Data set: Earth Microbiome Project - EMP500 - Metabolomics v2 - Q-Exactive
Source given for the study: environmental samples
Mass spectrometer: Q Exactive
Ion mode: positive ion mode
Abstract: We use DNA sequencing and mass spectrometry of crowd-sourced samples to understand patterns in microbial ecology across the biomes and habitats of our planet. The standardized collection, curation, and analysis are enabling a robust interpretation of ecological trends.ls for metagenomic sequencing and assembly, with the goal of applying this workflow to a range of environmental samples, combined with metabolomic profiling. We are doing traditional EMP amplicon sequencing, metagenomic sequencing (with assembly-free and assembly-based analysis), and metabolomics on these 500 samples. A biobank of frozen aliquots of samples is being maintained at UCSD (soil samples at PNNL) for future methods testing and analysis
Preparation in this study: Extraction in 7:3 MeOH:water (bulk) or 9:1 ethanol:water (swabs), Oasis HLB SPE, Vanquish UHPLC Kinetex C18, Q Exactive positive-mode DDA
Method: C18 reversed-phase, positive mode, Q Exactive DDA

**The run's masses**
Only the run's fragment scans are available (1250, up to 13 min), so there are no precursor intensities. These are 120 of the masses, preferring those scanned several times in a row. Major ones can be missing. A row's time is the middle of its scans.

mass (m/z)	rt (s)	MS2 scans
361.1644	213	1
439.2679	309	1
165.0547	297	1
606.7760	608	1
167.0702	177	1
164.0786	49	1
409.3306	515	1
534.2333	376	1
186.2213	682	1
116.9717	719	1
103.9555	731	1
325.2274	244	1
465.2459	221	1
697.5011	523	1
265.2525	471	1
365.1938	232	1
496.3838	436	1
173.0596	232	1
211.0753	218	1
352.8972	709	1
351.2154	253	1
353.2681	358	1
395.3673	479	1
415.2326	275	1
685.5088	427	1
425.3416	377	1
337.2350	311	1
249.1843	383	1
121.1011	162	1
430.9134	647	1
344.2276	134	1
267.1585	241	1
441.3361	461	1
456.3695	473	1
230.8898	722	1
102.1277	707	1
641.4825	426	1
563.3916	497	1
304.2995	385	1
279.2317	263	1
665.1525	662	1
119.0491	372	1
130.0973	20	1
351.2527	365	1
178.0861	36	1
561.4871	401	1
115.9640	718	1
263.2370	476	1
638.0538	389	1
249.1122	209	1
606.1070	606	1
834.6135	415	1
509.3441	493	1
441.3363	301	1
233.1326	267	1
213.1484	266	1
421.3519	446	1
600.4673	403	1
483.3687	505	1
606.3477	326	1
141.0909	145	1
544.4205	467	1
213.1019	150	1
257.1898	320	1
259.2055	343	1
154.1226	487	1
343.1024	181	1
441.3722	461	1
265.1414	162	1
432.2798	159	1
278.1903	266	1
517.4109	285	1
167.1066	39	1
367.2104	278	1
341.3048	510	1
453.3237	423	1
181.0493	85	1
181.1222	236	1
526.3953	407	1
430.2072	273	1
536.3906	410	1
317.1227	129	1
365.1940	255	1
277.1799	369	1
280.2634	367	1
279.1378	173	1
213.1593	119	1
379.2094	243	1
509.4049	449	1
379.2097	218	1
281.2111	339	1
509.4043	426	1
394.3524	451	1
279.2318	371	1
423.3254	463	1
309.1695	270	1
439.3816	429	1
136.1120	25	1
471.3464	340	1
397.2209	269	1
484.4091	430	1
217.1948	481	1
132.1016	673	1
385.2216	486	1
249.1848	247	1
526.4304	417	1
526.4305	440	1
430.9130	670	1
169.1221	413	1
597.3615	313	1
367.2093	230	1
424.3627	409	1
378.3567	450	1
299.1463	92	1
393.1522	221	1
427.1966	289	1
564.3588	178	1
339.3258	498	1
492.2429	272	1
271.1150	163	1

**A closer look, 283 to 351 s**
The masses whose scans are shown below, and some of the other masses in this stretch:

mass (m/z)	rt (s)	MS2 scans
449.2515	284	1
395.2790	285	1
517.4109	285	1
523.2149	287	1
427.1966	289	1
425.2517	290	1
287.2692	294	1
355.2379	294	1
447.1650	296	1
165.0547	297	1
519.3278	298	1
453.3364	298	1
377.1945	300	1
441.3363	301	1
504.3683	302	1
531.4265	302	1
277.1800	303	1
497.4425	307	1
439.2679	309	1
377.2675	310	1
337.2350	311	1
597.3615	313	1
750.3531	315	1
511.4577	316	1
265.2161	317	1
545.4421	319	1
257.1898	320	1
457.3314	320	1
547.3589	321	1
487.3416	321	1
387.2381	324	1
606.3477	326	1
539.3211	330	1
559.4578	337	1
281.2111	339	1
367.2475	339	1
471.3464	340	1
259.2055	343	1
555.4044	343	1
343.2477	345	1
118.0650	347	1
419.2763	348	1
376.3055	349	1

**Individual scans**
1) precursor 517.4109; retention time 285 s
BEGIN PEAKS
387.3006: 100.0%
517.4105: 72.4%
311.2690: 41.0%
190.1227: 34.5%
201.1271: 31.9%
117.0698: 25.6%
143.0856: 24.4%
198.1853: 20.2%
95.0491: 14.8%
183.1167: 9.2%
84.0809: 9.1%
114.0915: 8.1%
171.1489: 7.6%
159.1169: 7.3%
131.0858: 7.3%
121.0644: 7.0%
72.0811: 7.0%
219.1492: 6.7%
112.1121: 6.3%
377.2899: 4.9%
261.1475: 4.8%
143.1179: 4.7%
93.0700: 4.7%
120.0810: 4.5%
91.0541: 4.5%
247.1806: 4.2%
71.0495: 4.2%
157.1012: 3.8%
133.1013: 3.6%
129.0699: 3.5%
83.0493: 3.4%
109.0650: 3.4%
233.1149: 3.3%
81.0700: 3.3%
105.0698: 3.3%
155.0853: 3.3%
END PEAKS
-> Ion formula probably C30H53N4O3+. Confidence 0.53.
Fragment ions: 517.4105 precursor; 387.3006 C24H39N2O2+; 377.2899 C21H37N4O2+; 311.2690 C18H35N2O2+; 261.1475 C16H21O3+; 247.1806 C15H23N2O+; 219.1492 C13H19N2O+; 201.1271 C14H17O+; 198.1853 C12H24NO+; 190.1227 C12H16NO+; 183.1167 C14H15+; 171.1489 C9H19N2O+; 159.1169 C12H15+; 143.1179 C7H15N2O+; 143.0856 C11H11+; 131.0858 C10H11+; 121.0644 C8H9O+; 120.0810 C8H10N+; 117.0698 C9H9+; 114.0915 C6H12NO+; 112.1121 C7H14N+; 95.0491 C6H7O+; 93.0700 C7H9+; 91.0541 C7H7+; 84.0809 C5H10N+; 72.0811 C4H10N+; 71.0495 C4H7O+

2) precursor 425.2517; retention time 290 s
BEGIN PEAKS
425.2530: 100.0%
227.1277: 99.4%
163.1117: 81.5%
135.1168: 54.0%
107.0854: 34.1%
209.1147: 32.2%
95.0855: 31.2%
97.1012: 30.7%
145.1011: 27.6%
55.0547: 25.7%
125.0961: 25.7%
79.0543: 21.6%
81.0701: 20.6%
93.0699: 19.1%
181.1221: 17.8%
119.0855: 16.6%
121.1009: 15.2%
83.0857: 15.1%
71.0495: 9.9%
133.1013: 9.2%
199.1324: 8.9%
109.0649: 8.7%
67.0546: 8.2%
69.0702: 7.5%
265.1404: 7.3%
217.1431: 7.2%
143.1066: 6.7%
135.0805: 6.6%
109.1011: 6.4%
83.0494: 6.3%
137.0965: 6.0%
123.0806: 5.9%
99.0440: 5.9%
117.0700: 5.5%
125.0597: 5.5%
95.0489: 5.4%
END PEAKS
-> C23H37O7+; most likely C23H36O7 as [M+H]+. No structure assigned. Confidence 0.76.
Fragment ions: 425.2530 precursor; 227.1277 C12H19O4+; 217.1431 C11H21O4+; 199.1324 C11H19O3+; 181.1221 C11H17O2+; 163.1117 C11H15O+; 145.1011 C11H13+; 143.1066 C8H15O2+; 137.0965 C9H13O+; 135.1168 C10H15+; 135.0805 C9H11O+; 133.1013 C10H13+; 125.0961 C8H13O+; 125.0597 C7H9O2+; 123.0806 C8H11O+; 121.1009 C9H13+; 119.0855 C9H11+; 117.0700 C9H9+; 109.1011 C8H13+; 109.0649 C7H9O+; 107.0854 C8H11+; 99.0440 C5H7O2+; 97.1012 C7H13+; 95.0855 C7H11+; 95.0489 C6H7O+; 93.0699 C7H9+; 83.0857 C6H11+; 83.0494 C5H7O+; 81.0701 C6H9+; 79.0543 C6H7+; 71.0495 C4H7O+; 69.0702 C5H9+; 67.0546 C5H7+; 55.0547 C4H7+

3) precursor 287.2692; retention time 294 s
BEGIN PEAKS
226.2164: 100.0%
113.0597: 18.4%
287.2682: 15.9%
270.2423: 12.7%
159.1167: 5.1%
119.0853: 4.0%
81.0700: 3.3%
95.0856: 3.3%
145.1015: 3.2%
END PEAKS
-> C16H35N2O2+; most likely C16H34N2O2 as [M+H]+. No structure assigned. Confidence 0.92.
Candidates for C16H34N2O2 [M+H]+, with the chance of each: 46% N-[2-(2-hydroxyethylamino)ethyl]dodecanamide, CCCCCCCCCCCC(=O)NCCNCCO; 54% not listed
Fragment ions: 287.2682 precursor; 270.2423 C16H32NO2+ loss of NH3; 226.2164 C14H28NO+ loss of C2H7NO; 113.0597 C6H9O2+

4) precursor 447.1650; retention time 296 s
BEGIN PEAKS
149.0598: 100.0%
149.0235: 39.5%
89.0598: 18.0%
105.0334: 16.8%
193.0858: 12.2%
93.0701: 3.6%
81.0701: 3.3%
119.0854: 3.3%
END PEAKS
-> Ion formula probably C23H27O9+. Confidence 0.70.
Fragment ions: 193.0858 C11H13O3+; 149.0598 C9H9O2+; 149.0235 C8H5O3+; 105.0334 C7H5O+; 89.0598 C4H9O2+

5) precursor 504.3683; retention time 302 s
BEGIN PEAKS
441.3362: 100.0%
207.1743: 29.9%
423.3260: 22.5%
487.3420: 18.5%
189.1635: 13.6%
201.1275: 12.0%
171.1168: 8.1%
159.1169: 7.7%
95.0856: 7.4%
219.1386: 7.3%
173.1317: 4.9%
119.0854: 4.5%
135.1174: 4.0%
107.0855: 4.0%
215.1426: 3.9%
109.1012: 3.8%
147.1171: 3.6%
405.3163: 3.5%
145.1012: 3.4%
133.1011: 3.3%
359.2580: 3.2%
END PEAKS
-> Ion formula C30H50NO5+; adduct and structure open. Confidence 1.00.
Fragment ions: 487.3420 C30H47O5+ loss of NH3; 441.3362 C29H45O3+ loss of CH5NO2; 423.3260 C29H43O2+; 219.1386 C14H19O2+; 207.1743 C14H23O+; 201.1275 C14H17O+; 189.1635 C14H21+; 173.1317 C13H17+; 171.1168 C13H15+; 159.1169 C12H15+; 135.1174 C10H15+; 119.0854 C9H11+; 107.0855 C8H11+; 95.0856 C7H11+

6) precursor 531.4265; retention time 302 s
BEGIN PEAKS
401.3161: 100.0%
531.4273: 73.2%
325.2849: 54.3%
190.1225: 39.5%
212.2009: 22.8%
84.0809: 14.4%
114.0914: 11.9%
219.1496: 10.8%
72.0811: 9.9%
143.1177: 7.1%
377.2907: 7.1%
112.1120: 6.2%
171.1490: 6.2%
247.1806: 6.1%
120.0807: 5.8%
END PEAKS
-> C31H55N4O3+; most likely C31H54N4O3 as [M+H]+. No structure assigned. Confidence 0.81.
Fragment ions: 531.4273 precursor; 401.3161 C25H41N2O2+; 377.2907 C21H37N4O2+; 325.2849 C19H37N2O2+; 247.1806 C15H23N2O+; 219.1496 C13H19N2O+; 212.2009 C13H26NO+; 190.1225 C12H16NO+; 171.1490 C9H19N2O+; 143.1177 C7H15N2O+; 120.0807 C8H10N+; 114.0914 C6H12NO+; 112.1120 C7H14N+; 84.0809 C5H10N+; 72.0811 C4H10N+

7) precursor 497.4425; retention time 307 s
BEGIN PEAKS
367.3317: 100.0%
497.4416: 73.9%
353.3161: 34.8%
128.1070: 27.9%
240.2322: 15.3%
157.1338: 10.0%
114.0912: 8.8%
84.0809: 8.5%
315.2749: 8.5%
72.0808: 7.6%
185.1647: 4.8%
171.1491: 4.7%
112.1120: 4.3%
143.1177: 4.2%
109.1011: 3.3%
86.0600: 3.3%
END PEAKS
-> Ion formula probably C28H57N4O3+. Confidence 0.51.
Fragment ions: 497.4416 precursor; 367.3317 C22H43N2O2+; 353.3161 C21H41N2O2+; 315.2749 C16H35N4O2+; 240.2322 C15H30NO+; 185.1647 C10H21N2O+; 171.1491 C9H19N2O+; 157.1338 C8H17N2O+; 143.1177 C7H15N2O+; 128.1070 C7H14NO+; 114.0912 C6H12NO+; 112.1120 C7H14N+; 84.0809 C5H10N+; 72.0808 C4H10N+

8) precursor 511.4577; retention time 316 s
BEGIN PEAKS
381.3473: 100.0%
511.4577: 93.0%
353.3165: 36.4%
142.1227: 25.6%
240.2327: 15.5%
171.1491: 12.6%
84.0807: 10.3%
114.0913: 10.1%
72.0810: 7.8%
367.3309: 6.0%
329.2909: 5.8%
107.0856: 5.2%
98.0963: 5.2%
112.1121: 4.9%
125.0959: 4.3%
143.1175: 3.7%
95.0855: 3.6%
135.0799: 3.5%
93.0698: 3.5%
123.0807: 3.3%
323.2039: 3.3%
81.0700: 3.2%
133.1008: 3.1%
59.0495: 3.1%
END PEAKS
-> Ion formula probably C29H59N4O3+. Confidence 0.55.
Fragment ions: 511.4577 precursor; 381.3473 C23H45N2O2+; 367.3309 C22H43N2O2+; 353.3165 C21H41N2O2+; 329.2909 C17H37N4O2+; 240.2327 C15H30NO+; 171.1491 C9H19N2O+; 142.1227 C8H16NO+; 125.0959 C8H13O+; 114.0913 C6H12NO+; 112.1121 C7H14N+; 107.0856 C8H11+; 98.0963 C6H12N+; 84.0807 C5H10N+; 72.0810 C4H10N+

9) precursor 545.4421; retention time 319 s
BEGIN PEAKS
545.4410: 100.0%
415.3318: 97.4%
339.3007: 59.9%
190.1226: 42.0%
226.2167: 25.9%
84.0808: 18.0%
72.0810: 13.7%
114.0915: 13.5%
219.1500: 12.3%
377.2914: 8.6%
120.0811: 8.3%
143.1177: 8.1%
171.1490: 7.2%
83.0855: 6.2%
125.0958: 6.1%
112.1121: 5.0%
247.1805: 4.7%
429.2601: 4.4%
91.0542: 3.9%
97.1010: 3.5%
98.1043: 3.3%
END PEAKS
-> C32H57N4O3+; most likely C32H56N4O3 as [M+H]+. No structure assigned. Confidence 0.75.
Fragment ions: 545.4410 precursor; 415.3318 C26H43N2O2+; 377.2914 C21H37N4O2+; 339.3007 C20H39N2O2+; 247.1805 C15H23N2O+; 226.2167 C14H28NO+; 219.1500 C13H19N2O+; 190.1226 C12H16NO+; 171.1490 C9H19N2O+; 143.1177 C7H15N2O+; 125.0958 C8H13O+; 120.0811 C8H10N+; 114.0915 C6H12NO+; 112.1121 C7H14N+; 84.0808 C5H10N+; 83.0855 C6H11+; 72.0810 C4H10N+

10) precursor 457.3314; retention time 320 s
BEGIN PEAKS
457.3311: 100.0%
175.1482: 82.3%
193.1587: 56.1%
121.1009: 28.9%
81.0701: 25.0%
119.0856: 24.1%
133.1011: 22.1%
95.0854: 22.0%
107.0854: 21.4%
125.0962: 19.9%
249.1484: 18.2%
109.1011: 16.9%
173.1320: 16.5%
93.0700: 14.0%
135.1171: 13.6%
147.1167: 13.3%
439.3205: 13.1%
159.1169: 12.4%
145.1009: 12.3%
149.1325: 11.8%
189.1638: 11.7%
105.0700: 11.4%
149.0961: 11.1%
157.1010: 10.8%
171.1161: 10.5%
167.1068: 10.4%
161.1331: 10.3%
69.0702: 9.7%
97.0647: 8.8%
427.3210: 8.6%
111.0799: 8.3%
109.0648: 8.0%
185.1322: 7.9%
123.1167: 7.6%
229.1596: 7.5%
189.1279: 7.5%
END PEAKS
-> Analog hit: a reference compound | CC1(C(=O)O)CCC2(C)CCC3(C)C(=C2C1)CC(=O)C1C2(C)CCC(=O)C(C)(C)C2CCC13C | [M+H]+ | delta -12.0000 | -C. That gives C29H44O4 ([M+H]+). Treat the relationship as a lead only.
Fragment ions: 457.3311 precursor; 439.3205 C29H43O3+ loss of H2O; 189.1638 C14H21+; 185.1322 C14H17+; 175.1482 C13H19+; 173.1320 C13H17+; 171.1161 C13H15+; 161.1331 C12H17+; 159.1169 C12H15+; 157.1010 C12H13+; 149.1325 C11H17+; 149.0961 C10H13O+; 147.1167 C11H15+; 145.1009 C11H13+; 135.1171 C10H15+; 133.1011 C10H13+; 125.0962 C8H13O+; 123.1167 C9H15+; 121.1009 C9H13+; 119.0856 C9H11+; 111.0799 C7H11O+; 109.1011 C8H13+; 109.0648 C7H9O+; 107.0854 C8H11+; 105.0700 C8H9+; 97.0647 C6H9O+; 95.0854 C7H11+; 93.0700 C7H9+; 81.0701 C6H9+; 69.0702 C5H9+

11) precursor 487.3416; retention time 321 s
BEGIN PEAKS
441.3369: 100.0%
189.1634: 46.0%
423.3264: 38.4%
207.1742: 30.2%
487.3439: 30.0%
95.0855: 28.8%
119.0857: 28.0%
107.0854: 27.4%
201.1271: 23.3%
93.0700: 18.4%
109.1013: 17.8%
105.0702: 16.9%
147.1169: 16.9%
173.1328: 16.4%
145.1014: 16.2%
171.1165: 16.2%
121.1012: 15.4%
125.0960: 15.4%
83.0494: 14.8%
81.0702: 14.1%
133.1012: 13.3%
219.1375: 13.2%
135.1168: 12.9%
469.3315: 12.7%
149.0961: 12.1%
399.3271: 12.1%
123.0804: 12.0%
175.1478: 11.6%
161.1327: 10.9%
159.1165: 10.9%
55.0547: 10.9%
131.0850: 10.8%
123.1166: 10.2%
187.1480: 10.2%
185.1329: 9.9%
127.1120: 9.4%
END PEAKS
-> C30H47O5+; most likely C30H46O5 as [M+H]+. No structure assigned. Confidence 0.92. Class: Prenol lipids.
Candidates for C30H46O5 [M+H]+, with the chance of each: 9% Quinovic acid, CC1CCC2(C(=O)O)CCC3(C(=O)O)C(=CCC4C5(C)CCC(O)C(C)(C)C5CCC43C)C2C1C; 3% CC1(C(=O)O)CCC2(C(=O)O)CCC3(C)C(=CCC4C5(C)CCC(O)C(C)(C)C5CCC43C)C2C1; 88% not listed
Fragment ions: 487.3439 precursor; 469.3315 C30H45O4+ loss of H2O; 441.3369 C29H45O3+ loss of CH2O2; 423.3264 C29H43O2+ loss of CH2O2 + H2O; 219.1375 C14H19O2+; 207.1742 C14H23O+; 201.1271 C14H17O+; 189.1634 C14H21+; 187.1480 C14H19+; 185.1329 C14H17+; 175.1478 C13H19+; 173.1328 C13H17+; 171.1165 C13H15+; 161.1327 C12H17+; 159.1165 C12H15+; 149.0961 C10H13O+; 147.1169 C11H15+; 145.1014 C11H13+; 135.1168 C10H15+; 133.1012 C10H13+; 131.0850 C10H11+; 127.1120 C8H15O+; 125.0960 C8H13O+; 123.1166 C9H15+; 123.0804 C8H11O+; 121.1012 C9H13+; 119.0857 C9H11+; 109.1013 C8H13+; 107.0854 C8H11+; 105.0702 C8H9+; 95.0855 C7H11+; 93.0700 C7H9+; 83.0494 C5H7O+; 81.0702 C6H9+; 55.0547 C4H7+

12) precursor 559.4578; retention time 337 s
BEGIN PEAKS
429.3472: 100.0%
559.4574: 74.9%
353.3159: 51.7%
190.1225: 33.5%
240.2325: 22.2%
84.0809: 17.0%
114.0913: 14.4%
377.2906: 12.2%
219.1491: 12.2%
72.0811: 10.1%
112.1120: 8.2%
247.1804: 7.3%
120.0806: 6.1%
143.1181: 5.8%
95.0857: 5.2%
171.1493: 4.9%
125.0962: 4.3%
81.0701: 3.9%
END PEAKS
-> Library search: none. Formula candidates: C33H59N4O3+, score 0.20. Small ions: 143.1181 C7H15N2O+, 120.0806 C8H10N+, 114.0913 C6H12NO+, 112.1120 C7H14N+, 95.0857 C7H11+, 84.0809 C5H10N+, 72.0811 C4H10N+. Commonly read as 84.0809 (lysine or pipecolate immonium), though other structures fit.

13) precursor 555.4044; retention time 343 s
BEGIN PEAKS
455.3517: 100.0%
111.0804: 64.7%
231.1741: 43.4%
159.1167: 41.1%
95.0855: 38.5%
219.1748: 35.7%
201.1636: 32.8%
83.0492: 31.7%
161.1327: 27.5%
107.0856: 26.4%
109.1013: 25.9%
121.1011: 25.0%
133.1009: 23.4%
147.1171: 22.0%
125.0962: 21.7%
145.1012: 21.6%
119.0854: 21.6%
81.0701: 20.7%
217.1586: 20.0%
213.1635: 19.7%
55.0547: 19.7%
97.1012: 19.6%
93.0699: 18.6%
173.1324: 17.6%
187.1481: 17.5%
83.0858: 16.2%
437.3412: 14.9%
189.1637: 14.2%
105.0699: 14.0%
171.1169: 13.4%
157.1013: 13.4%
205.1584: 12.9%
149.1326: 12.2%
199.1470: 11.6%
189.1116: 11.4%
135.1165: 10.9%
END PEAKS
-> Ion formula probably C35H55O5+. Confidence 0.81.
Fragment ions: 455.3517 C30H47O3+; 437.3412 C30H45O2+; 231.1741 C16H23O+; 219.1748 C15H23O+; 217.1586 C15H21O+; 213.1635 C16H21+; 205.1584 C14H21O+; 201.1636 C15H21+; 199.1470 C15H19+; 189.1637 C14H21+; 189.1116 C9H17O4+; 187.1481 C14H19+; 173.1324 C13H17+; 171.1169 C13H15+; 161.1327 C12H17+; 159.1167 C12H15+; 157.1013 C12H13+; 149.1326 C11H17+; 147.1171 C11H15+; 145.1012 C11H13+; 135.1165 C10H15+; 133.1009 C10H13+; 125.0962 C8H13O+; 121.1011 C9H13+; 119.0854 C9H11+; 111.0804 C7H11O+; 109.1013 C8H13+; 107.0856 C8H11+; 105.0699 C8H9+; 97.1012 C7H13+; 95.0855 C7H11+; 93.0699 C7H9+; 83.0858 C6H11+; 83.0492 C5H7O+; 81.0701 C6H9+; 55.0547 C4H7+

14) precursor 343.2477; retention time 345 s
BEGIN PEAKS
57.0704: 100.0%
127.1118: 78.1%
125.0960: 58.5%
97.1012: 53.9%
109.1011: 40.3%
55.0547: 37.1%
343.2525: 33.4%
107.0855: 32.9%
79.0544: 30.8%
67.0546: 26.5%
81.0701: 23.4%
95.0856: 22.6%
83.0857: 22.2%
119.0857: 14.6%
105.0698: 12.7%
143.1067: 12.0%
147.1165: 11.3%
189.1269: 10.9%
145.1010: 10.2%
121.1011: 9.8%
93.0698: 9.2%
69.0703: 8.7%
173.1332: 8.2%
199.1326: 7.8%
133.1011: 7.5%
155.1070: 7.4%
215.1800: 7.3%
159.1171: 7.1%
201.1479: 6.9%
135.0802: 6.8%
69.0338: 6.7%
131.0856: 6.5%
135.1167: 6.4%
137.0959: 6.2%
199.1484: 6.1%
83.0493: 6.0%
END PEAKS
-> Ion formula C19H35O5+; adduct and structure open. Confidence 1.00.
Fragment ions: 215.1800 C16H23+; 201.1479 C11H21O3+; 199.1326 C11H19O3+; 173.1332 C13H17+; 159.1171 C12H15+; 155.1070 C9H15O2+; 147.1165 C11H15+; 145.1010 C11H13+; 143.1067 C8H15O2+; 137.0959 C9H13O+; 135.1167 C10H15+; 135.0802 C9H11O+; 133.1011 C10H13+; 131.0856 C10H11+; 127.1118 C8H15O+; 125.0960 C8H13O+; 121.1011 C9H13+; 119.0857 C9H11+; 109.1011 C8H13+; 107.0855 C8H11+; 105.0698 C8H9+; 97.1012 C7H13+; 95.0856 C7H11+; 93.0698 C7H9+; 83.0857 C6H11+; 83.0493 C5H7O+; 81.0701 C6H9+; 79.0544 C6H7+; 69.0703 C5H9+; 69.0338 C4H5O+; 67.0546 C5H7+; 57.0704 C4H9+; 55.0547 C4H7+

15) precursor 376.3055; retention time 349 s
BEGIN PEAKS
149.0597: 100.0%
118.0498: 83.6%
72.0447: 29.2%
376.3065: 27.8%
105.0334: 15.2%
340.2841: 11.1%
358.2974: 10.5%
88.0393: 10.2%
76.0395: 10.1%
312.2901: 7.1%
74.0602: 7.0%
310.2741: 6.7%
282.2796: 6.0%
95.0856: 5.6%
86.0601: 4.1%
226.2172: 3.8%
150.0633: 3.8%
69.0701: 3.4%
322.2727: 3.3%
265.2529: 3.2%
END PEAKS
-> Ion formula C20H42NO5+; adduct and structure open. Confidence 0.97.
Fragment ions: 376.3065 precursor; 340.2841 C20H38NO3+ loss of 2 H2O; 312.2901 C19H38NO2+ loss of CH2O2 + H2O; 310.2741 C19H36NO2+; 282.2796 C18H36NO+ loss of C2H6O4; 149.0597 C9H9O2+; 118.0498 C4H8NO3+; 105.0334 C7H5O+; 95.0856 C7H11+; 88.0393 C3H6NO2+; 86.0601 C4H8NO+; 76.0395 C2H6NO2+; 74.0602 C3H8NO+; 72.0447 C3H6NO+

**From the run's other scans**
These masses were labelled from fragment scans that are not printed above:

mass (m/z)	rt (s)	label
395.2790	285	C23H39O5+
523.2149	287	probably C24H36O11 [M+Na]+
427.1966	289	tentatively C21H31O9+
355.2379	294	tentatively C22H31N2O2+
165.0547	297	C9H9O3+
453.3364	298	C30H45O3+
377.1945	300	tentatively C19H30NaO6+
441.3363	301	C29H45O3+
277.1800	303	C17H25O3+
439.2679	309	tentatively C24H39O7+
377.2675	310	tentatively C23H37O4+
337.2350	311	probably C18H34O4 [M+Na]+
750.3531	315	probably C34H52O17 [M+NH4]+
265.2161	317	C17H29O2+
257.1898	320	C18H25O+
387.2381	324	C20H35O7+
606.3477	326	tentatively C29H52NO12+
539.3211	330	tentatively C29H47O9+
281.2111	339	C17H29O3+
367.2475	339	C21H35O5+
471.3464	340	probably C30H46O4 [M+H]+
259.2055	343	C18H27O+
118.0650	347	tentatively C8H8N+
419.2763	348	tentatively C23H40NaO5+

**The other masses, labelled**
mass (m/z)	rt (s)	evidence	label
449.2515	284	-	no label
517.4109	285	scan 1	tentatively C30H53N4O3+
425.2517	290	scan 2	probably C23H36O7 [M+H]+
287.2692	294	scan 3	probably C16H34N2O2 [M+H]+
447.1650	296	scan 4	tentatively C23H27O9+
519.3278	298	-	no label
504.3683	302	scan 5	C30H50NO5+
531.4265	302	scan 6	probably C31H54N4O3 [M+H]+
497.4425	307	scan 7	tentatively C28H57N4O3+
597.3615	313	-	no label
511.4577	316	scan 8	tentatively C29H59N4O3+
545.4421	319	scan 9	probably C32H56N4O3 [M+H]+
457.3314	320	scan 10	probably C29H44O4 [M+H]+
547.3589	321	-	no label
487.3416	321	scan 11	probably C30H46O5 [M+H]+
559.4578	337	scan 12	no label
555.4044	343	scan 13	tentatively C35H55O5+
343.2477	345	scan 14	C19H35O5+
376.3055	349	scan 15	C20H42NO5+